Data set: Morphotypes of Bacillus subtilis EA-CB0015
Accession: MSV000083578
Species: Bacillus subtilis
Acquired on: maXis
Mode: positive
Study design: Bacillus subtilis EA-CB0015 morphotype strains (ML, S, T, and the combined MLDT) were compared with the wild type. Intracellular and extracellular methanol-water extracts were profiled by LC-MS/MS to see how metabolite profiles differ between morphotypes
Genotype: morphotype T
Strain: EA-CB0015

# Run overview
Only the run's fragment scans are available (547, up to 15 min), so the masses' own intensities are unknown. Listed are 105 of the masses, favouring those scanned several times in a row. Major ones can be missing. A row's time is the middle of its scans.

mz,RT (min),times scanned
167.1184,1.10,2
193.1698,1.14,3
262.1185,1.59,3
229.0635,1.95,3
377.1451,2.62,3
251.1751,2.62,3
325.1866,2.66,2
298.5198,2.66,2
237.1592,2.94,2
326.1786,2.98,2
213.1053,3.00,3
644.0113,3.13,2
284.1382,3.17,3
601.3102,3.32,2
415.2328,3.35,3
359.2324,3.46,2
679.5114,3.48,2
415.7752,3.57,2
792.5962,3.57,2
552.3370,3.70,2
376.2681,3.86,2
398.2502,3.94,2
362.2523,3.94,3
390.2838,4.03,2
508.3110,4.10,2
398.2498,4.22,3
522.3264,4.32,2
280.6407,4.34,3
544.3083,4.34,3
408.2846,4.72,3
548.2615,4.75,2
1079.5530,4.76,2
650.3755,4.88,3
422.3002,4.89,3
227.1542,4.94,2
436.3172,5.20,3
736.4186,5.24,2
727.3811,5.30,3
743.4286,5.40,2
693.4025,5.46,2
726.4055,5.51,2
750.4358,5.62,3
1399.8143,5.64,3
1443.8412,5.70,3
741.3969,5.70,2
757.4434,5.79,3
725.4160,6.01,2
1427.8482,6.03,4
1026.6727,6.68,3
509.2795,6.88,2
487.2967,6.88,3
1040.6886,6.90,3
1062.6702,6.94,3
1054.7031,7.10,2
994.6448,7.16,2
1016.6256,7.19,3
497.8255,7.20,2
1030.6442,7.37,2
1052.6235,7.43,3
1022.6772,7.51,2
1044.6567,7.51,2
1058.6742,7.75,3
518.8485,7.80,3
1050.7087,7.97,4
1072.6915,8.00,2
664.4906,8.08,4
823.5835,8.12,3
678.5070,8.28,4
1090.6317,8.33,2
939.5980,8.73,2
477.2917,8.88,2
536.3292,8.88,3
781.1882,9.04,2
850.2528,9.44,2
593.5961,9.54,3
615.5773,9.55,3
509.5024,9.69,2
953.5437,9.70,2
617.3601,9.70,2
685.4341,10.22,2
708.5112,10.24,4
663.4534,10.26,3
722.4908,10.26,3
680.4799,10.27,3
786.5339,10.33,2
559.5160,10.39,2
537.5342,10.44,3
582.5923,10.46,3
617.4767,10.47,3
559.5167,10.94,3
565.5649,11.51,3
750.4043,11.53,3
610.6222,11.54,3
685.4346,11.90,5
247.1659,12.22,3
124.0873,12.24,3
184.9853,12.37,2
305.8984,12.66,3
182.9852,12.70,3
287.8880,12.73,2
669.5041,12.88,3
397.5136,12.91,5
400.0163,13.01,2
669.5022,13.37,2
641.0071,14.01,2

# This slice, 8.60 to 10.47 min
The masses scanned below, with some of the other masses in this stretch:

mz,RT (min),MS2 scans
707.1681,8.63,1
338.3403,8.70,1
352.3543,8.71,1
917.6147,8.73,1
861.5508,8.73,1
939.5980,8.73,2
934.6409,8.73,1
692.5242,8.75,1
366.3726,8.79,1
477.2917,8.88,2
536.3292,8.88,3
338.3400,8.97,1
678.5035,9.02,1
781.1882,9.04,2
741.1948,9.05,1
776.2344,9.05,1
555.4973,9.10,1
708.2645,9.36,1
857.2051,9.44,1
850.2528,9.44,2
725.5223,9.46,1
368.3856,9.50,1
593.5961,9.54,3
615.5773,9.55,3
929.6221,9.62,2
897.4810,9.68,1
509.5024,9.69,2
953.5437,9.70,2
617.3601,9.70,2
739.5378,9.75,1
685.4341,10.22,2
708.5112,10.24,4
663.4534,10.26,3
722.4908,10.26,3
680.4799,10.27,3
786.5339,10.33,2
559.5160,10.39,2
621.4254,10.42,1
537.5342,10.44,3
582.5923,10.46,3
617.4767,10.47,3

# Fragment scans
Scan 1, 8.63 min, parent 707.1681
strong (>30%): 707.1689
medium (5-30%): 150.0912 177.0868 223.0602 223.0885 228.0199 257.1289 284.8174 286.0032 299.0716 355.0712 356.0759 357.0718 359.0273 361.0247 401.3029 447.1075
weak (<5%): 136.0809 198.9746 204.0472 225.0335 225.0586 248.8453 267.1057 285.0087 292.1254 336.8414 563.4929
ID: Reads as siloxane background ion. A better scan would help confirm this.

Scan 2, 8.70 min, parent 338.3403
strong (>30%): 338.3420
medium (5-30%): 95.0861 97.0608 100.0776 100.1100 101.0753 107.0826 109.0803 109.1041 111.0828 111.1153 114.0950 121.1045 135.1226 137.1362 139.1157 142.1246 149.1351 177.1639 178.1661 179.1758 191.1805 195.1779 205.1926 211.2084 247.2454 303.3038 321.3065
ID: Best ion formula, uncertain: C22H44NO+. This spectrum alone may not be enough to confirm it.

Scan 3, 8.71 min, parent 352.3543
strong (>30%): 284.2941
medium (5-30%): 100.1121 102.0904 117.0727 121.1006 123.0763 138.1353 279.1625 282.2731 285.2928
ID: Best ion formula, uncertain: C23H46NO+.
Peak assignments: 284.2941: C18H38NO+ (C5H8 lost); 121.1006: C9H13+; 102.0904: C5H12NO+; 100.1121: C6H14N+
Chance of each structure for C23H45NO [M+H]+: N-(3-methylbut-3-enyl)octadecanamide, C=C(C)CCNC(=O)CCCCCCCCCCCCCCCCC (11%); not listed (89%)

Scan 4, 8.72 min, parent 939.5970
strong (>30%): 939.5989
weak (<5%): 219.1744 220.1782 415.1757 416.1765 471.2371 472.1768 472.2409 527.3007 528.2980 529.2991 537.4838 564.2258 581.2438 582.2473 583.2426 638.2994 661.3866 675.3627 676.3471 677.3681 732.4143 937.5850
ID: [M+Na]+ of C56H84O10; best candidate, uncertain: CC(C)(C)c1cc(CCC(=O)OCC(CO)(COC(=O)CCc2cc(C(C)(C)C)c(O)c(C(C)(C)C)c2)COC(=O)CCc2cc(C(C)(C)C)c(O)c(C(C)(C)C)c2)cc(C(C)(C)C)c1O. Another ion of the same compound would help confirm this.
Peak assignments: 939.5989: C56H84NaO10+ (precursor); 661.3866: C42H54NaO5+; 581.2438: C32H37O10+; 537.4838: C32H66NaO4+

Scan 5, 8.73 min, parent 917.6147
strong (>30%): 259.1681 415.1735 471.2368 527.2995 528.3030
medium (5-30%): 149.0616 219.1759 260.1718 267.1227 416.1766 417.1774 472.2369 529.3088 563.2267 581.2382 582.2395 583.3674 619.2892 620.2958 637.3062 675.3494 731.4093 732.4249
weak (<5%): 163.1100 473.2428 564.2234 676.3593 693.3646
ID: Elutes with scan 4, and together they fit one molecule, C56H84O10, as [M+Na]+ there and [M+H]+ here. Likely CC(C)(C)c1cc(CCC(=O)OCC(CO)(COC(=O)CCc2cc(C(C)(C)C)c(O)c(C(C)(C)C)c2)COC(=O)CCc2cc(C(C)(C)C)c(O)c(C(C)(C)C)c2)cc(C(C)(C)C)c1O (C56H84O10, [M+H]+).
Peak assignments: 675.3494: C40H51O9+; 637.3062: C36H45O10+; 619.2892: C36H43O9+; 583.3674: C35H51O7+; 581.2382: C32H37O10+; 563.2267: C32H35O9+; 527.2995: C31H43O7+; 267.1227: C14H19O5+; 259.1681: C17H23O2+; 219.1759: C15H23O+ from *Cc1cc(C(C)(C)C)c(O)c(C(C)(C)C)c1
Chance of each structure for C56H84O10 [M+H]+: CC(C)(C)c1cc(CCC(=O)OCC(CO)(COC(=O)CCc2cc(C(C)(C)C)c(O)c(C(C)(C)C)c2)COC(=O)CCc2cc(C(C)(C)C)c(O)c(C(C)(C)C)c2)cc(C(C)(C)C)c1O (72%); not listed (28%)

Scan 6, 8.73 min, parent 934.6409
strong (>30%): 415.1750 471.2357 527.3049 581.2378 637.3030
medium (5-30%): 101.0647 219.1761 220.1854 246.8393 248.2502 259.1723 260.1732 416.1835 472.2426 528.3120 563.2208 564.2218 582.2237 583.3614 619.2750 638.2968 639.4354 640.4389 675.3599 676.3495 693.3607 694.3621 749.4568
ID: Comes out with scan 5, and together they fit one molecule, C56H84O10, as [M+H]+ there and [M+NH4]+ here. That would make the ion C56H88NO10+.
Peak assignments: 693.3607: C40H53O10+; 638.2968: C35H44NO10+; 637.3030: C36H45O10+; 583.3614: C35H51O7+; 581.2378: C32H37O10+; 528.3120: C34H42NO4+; 415.1750: C23H27O7+; 259.1723: C17H23O2+; 219.1761: C15H23O+

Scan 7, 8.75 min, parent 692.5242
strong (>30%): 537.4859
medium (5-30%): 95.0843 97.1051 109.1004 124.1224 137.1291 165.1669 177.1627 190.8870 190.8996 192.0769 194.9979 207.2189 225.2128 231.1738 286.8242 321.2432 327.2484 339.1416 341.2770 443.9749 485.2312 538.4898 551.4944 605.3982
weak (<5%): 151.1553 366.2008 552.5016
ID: Best ion formula, uncertain: C37H75NO8P+. Class: Glycerophospholipids.
Peak assignments: 552.5016: C34H66NO4+; 321.2432: C20H33O3+; 231.1738: C16H23O+; 177.1627: C13H21+; 109.1004: C8H13+

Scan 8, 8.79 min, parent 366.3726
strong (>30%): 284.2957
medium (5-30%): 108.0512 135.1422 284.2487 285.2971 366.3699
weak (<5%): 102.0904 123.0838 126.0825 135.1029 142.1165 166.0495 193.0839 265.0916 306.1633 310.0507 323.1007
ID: C24H48NO+; most likely C24H47NO as [M+H]+. No structure assigned. A better scan would help confirm this.
Peak assignments: 366.3699: C24H48NO+ (precursor); 284.2957: C18H38NO+ (C6H10 lost); 102.0904: C5H12NO+
Chance of each structure for C24H47NO [M+H]+: N-cyclohexyloctadecanamide, CCCCCCCCCCCCCCCCCC(=O)NC1CCCCC1 (23%); not listed (77%)

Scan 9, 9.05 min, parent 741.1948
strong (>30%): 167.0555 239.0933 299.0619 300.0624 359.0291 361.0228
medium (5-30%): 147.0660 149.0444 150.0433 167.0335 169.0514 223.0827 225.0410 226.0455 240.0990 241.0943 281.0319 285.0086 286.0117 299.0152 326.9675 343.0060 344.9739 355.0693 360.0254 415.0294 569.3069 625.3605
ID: Reads as siloxane background ion. A better scan would help confirm this.

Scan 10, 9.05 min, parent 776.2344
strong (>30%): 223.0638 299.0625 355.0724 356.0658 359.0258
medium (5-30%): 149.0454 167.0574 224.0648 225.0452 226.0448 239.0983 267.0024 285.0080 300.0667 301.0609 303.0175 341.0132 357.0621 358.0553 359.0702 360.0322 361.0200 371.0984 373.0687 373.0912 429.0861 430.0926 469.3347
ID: Reads as siloxane background ion.

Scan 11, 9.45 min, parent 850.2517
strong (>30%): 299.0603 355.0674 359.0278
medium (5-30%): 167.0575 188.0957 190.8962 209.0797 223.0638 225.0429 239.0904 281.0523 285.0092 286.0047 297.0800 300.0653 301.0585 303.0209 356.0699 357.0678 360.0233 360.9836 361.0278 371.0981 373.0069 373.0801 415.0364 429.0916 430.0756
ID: Reads as siloxane background ion.

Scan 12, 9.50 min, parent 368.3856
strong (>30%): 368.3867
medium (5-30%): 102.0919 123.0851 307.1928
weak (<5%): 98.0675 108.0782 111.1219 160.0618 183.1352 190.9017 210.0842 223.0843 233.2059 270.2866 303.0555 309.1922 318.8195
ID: Best ion formula, uncertain: C24H50NO+. A better scan would help confirm this.

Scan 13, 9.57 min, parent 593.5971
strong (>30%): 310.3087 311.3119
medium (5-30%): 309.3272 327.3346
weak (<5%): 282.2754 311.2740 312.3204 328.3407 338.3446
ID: Tentatively CCCCCCCCCCCCCCCCCC(=O)NCCNC(=O)CCCCCCCCCCCCCCCCC or a related isomer (C38H76N2O2, [M+H]+). A better scan would help confirm this.
Peak assignments: 310.3087: C20H40NO+; 309.3272: C20H41N2+

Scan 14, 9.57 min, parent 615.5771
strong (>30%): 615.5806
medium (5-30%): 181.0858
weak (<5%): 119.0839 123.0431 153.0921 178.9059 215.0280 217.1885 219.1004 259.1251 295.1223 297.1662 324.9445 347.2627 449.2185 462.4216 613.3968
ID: Comes out with scan 13, and the two masses fit one molecule, C38H76N2O2, as [M+H]+ there and [M+Na]+ here. That would make the ion C38H76N2NaO2+.

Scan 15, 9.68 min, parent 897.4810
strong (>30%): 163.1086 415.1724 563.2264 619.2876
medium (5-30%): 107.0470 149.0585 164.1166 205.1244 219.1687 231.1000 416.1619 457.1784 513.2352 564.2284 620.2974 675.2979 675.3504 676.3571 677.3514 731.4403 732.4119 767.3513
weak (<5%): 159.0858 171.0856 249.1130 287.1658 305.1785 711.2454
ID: Best ion formula, uncertain: C53H69O12+.
Peak assignments: 767.3513: C45H51O11+; 731.4403: C41H63O11+; 675.3504: C40H51O9+; 619.2876: C36H43O9+; 563.2264: C32H35O9+; 513.2352: C25H37O11+; 457.1784: C32H25O3+; 415.1724: C30H23O2+; 287.1658: C18H23O3+; 249.1130: C14H17O4+; 205.1244: C13H17O2+
Chance of each structure for C53H68O12 [M+H]+: CC(C)(C)c1cc(CCC(=O)OCC(COC(=O)CCc2ccc(O)cc2)(COC(=O)CCc2ccc(O)cc2)COC(=O)CCc2cc(C(C)(C)C)c(O)c(C(C)(C)C)c2)ccc1O (in silico) (14%); not listed (86%)

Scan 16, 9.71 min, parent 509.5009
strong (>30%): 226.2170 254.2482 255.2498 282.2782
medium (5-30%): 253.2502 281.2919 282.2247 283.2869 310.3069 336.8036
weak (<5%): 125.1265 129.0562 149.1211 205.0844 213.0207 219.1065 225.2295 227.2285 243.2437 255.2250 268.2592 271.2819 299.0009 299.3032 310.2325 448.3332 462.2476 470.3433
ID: C32H65N2O2+; most likely C32H64N2O2 as [M+H]+. No structure assigned. A better scan would help confirm this.
Peak assignments: 282.2782: C18H36NO+; 254.2482: C16H32NO+; 243.2437: C14H31N2O+; 226.2170: C14H28NO+
Chance of each structure for C32H64N2O2 [M+H]+: N-[2-(tetradecanoylamino)ethyl]hexadecanamide, CCCCCCCCCCCCCCCC(=O)NCCNC(=O)CCCCCCCCCCCCC (38%); not listed (62%)

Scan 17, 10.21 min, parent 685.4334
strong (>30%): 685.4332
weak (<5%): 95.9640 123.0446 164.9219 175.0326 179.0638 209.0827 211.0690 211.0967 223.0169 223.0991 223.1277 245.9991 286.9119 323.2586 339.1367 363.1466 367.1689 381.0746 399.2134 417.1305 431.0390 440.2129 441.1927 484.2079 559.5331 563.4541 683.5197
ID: Best ion formula, uncertain: C42H63NaO4P+. Another ion of the same compound would help confirm this.

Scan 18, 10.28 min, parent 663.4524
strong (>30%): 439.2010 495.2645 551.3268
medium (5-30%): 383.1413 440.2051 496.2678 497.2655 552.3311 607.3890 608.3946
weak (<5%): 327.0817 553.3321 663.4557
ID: Neutral formula C42H63O4P ([M+H]+); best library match Tris(2,4-di-tert-butylphenyl)phosphate, SMILES CC(C)(C)c1ccc(OP(=O)(Oc2ccc(C(C)(C)C)cc2C(C)(C)C)Oc2ccc(C(C)(C)C)cc2C(C)(C)C)c(C(C)(C)C)c1. Belongs to Organic acids and derivatives / Organic phosphoric acids and derivatives.
Peak assignments: 663.4557: C42H64O4P+ (precursor); 607.3890: C38H56O4P+ (C4H8 lost); 551.3268: C34H48O4P+; 495.2645: C30H40O4P+; 439.2010: C26H32O4P+; 383.1413: C22H24O4P+

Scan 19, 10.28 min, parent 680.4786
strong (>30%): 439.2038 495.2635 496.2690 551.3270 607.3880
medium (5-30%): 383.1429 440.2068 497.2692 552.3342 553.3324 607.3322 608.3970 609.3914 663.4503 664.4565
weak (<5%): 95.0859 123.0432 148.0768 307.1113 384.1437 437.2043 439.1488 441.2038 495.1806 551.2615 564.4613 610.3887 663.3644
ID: Appears at about the same time as scan 18, and the two masses fit one molecule, C42H63O4P, as [M+H]+ there and [M+NH4]+ here. Likely Tris(2,4-di-tert-butylphenyl)phosphate, CC(C)(C)c1ccc(OP(=O)(Oc2ccc(C(C)(C)C)cc2C(C)(C)C)Oc2ccc(C(C)(C)C)cc2C(C)(C)C)c(C(C)(C)C)c1 (C42H63O4P, [M+NH4]+). Class: Organic phosphoric acids and derivatives.
Peak assignments: 663.4503: C42H64O4P+ (NH3 lost); 607.3880: C38H56O4P+ (C4H11N lost); 551.3270: C34H48O4P+; 495.2635: C30H40O4P+; 439.2038: C26H32O4P+; 383.1429: C22H24O4P+
Chance of each structure for C42H63O4P [M+NH4]+: Tris(2,4-di-tert-butylphenyl)phosphate, CC(C)(C)c1ccc(OP(=O)(Oc2ccc(C(C)(C)C)cc2C(C)(C)C)Oc2ccc(C(C)(C)C)cc2C(C)(C)C)c(C(C)(C)C)c1 (79%); not listed (21%)

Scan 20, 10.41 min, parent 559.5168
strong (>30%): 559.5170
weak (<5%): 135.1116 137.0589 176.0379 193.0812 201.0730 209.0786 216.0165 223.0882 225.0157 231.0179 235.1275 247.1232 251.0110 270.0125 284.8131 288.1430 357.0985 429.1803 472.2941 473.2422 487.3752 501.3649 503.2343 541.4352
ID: Composition C34H68N2NaO2+; not identified further. Another ion of the same compound would help confirm this.

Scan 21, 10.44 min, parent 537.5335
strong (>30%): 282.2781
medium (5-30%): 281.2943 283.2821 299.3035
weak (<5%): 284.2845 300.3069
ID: Tentatively N-[2-(hexadecanoylamino)ethyl]hexadecanamide, CCCCCCCCCCCCCCCC(=O)NCCNC(=O)CCCCCCCCCCCCCCC or a related isomer (C34H68N2O2, [M+H]+). Class: Fatty Acyls.
Peak assignments: 282.2781: C18H36NO+; 281.2943: C18H37N2+

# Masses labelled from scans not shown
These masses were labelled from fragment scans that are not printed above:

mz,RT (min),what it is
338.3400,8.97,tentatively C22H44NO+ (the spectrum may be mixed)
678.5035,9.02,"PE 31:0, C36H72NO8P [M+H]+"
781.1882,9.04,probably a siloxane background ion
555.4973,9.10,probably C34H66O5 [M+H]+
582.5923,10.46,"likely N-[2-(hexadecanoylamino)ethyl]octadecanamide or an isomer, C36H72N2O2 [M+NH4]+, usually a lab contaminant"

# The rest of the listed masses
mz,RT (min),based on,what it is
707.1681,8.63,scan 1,probably a siloxane background ion
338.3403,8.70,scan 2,tentatively C22H44NO+
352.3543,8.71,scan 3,tentatively C23H46NO+
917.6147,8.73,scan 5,"likely CC(C)(C)c1cc(CCC(=O)OCC(CO)(COC(=O)CCc2cc(C(C)(C)C)c(O)c(C(C)(C)C)c2)COC(=O)CCc2cc(C(C)(C)C)c(O)c(C(C)(C)C)c2)cc(C(C)(C)C)c1O, C56H84O10 [M+H]+, usually a lab contaminant"
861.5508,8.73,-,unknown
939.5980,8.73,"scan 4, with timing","probably [M+Na]+ of the molecule that gives 917.6147 (C56H84O10), usually a lab contaminant"
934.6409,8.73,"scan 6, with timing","probably [M+NH4]+ of the molecule that gives 917.6147 (C56H84O10), usually a lab contaminant"
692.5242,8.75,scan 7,tentatively C37H75NO8P+
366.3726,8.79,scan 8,probably C24H47NO [M+H]+
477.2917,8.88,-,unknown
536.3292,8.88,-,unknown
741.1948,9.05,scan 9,probably a siloxane background ion
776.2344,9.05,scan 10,probably a siloxane background ion
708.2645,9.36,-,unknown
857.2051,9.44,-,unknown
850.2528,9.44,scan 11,probably a siloxane background ion
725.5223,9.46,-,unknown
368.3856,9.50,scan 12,tentatively C24H50NO+
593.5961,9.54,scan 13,"tentatively CCCCCCCCCCCCCCCCCC(=O)NCCNC(=O)CCCCCCCCCCCCCCCCC or an isomer, C38H76N2O2 [M+H]+, usually a lab contaminant"
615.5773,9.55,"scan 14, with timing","probably [M+Na]+ of the molecule that gives 593.5961 (C38H76N2O2), usually a lab contaminant"
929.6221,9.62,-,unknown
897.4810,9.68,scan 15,tentatively C53H69O12+
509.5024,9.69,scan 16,probably C32H64N2O2 [M+H]+
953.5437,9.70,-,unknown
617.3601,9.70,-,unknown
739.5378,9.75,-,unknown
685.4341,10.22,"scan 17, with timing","probably [M+Na]+ of the molecule that gives 663.4534 (putatively Tris(2,4-di-tert-butylphenyl)phosphate), usually a lab contaminant"
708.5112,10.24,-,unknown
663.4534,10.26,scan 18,"putatively Tris(2,4-di-tert-butylphenyl)phosphate, C42H63O4P [M+H]+, usually a lab contaminant"
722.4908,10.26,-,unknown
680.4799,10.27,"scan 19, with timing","probably [M+NH4]+ of the molecule that gives 663.4534 (putatively Tris(2,4-di-tert-butylphenyl)phosphate), usually a lab contaminant"
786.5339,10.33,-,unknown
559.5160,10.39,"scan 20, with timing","probably [M+Na]+ of the molecule that gives 537.5342 (tentatively N-[2-(hexadecanoylamino)ethyl]hexadecanamide or an isomer), usually a lab contaminant"
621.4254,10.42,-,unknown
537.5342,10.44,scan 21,"tentatively N-[2-(hexadecanoylamino)ethyl]hexadecanamide or an isomer, C34H68N2O2 [M+H]+, usually a lab contaminant"
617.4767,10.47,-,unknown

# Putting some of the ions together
- At 8.73 min, 3 masses probably come from one molecule, likely CC(C)(C)c1cc(CCC(=O)OCC(CO)(COC(=O)CCc2cc(C(C)(C)C)c(O)c(C(C)(C)C)c2)COC(=O)CCc2cc(C(C)(C)C)c(O)c(C(C)(C)C)c2)cc(C(C)(C)C)c1O (C56H84O10), usually a lab contaminant: 917.6147 [M+H]+, 939.5980 [M+Na]+ and 934.6409 [M+NH4]+.
- At 9.54 min, 2 masses probably come from one molecule, tentatively CCCCCCCCCCCCCCCCCC(=O)NCCNC(=O)CCCCCCCCCCCCCCCCC or an isomer (C38H76N2O2), usually a lab contaminant: 593.5961 [M+H]+ and 615.5773 [M+Na]+.
- At 10.26 min, 3 masses probably come from one molecule, putatively Tris(2,4-di-tert-butylphenyl)phosphate (C42H63O4P), usually a lab contaminant: 663.4534 [M+H]+, 685.4341 [M+Na]+ and 680.4799 [M+NH4]+.
- At 10.44 min, 2 masses probably come from one molecule, tentatively N-[2-(hexadecanoylamino)ethyl]hexadecanamide or an isomer (C34H68N2O2), usually a lab contaminant: 537.5342 [M+H]+ and 559.5160 [M+Na]+.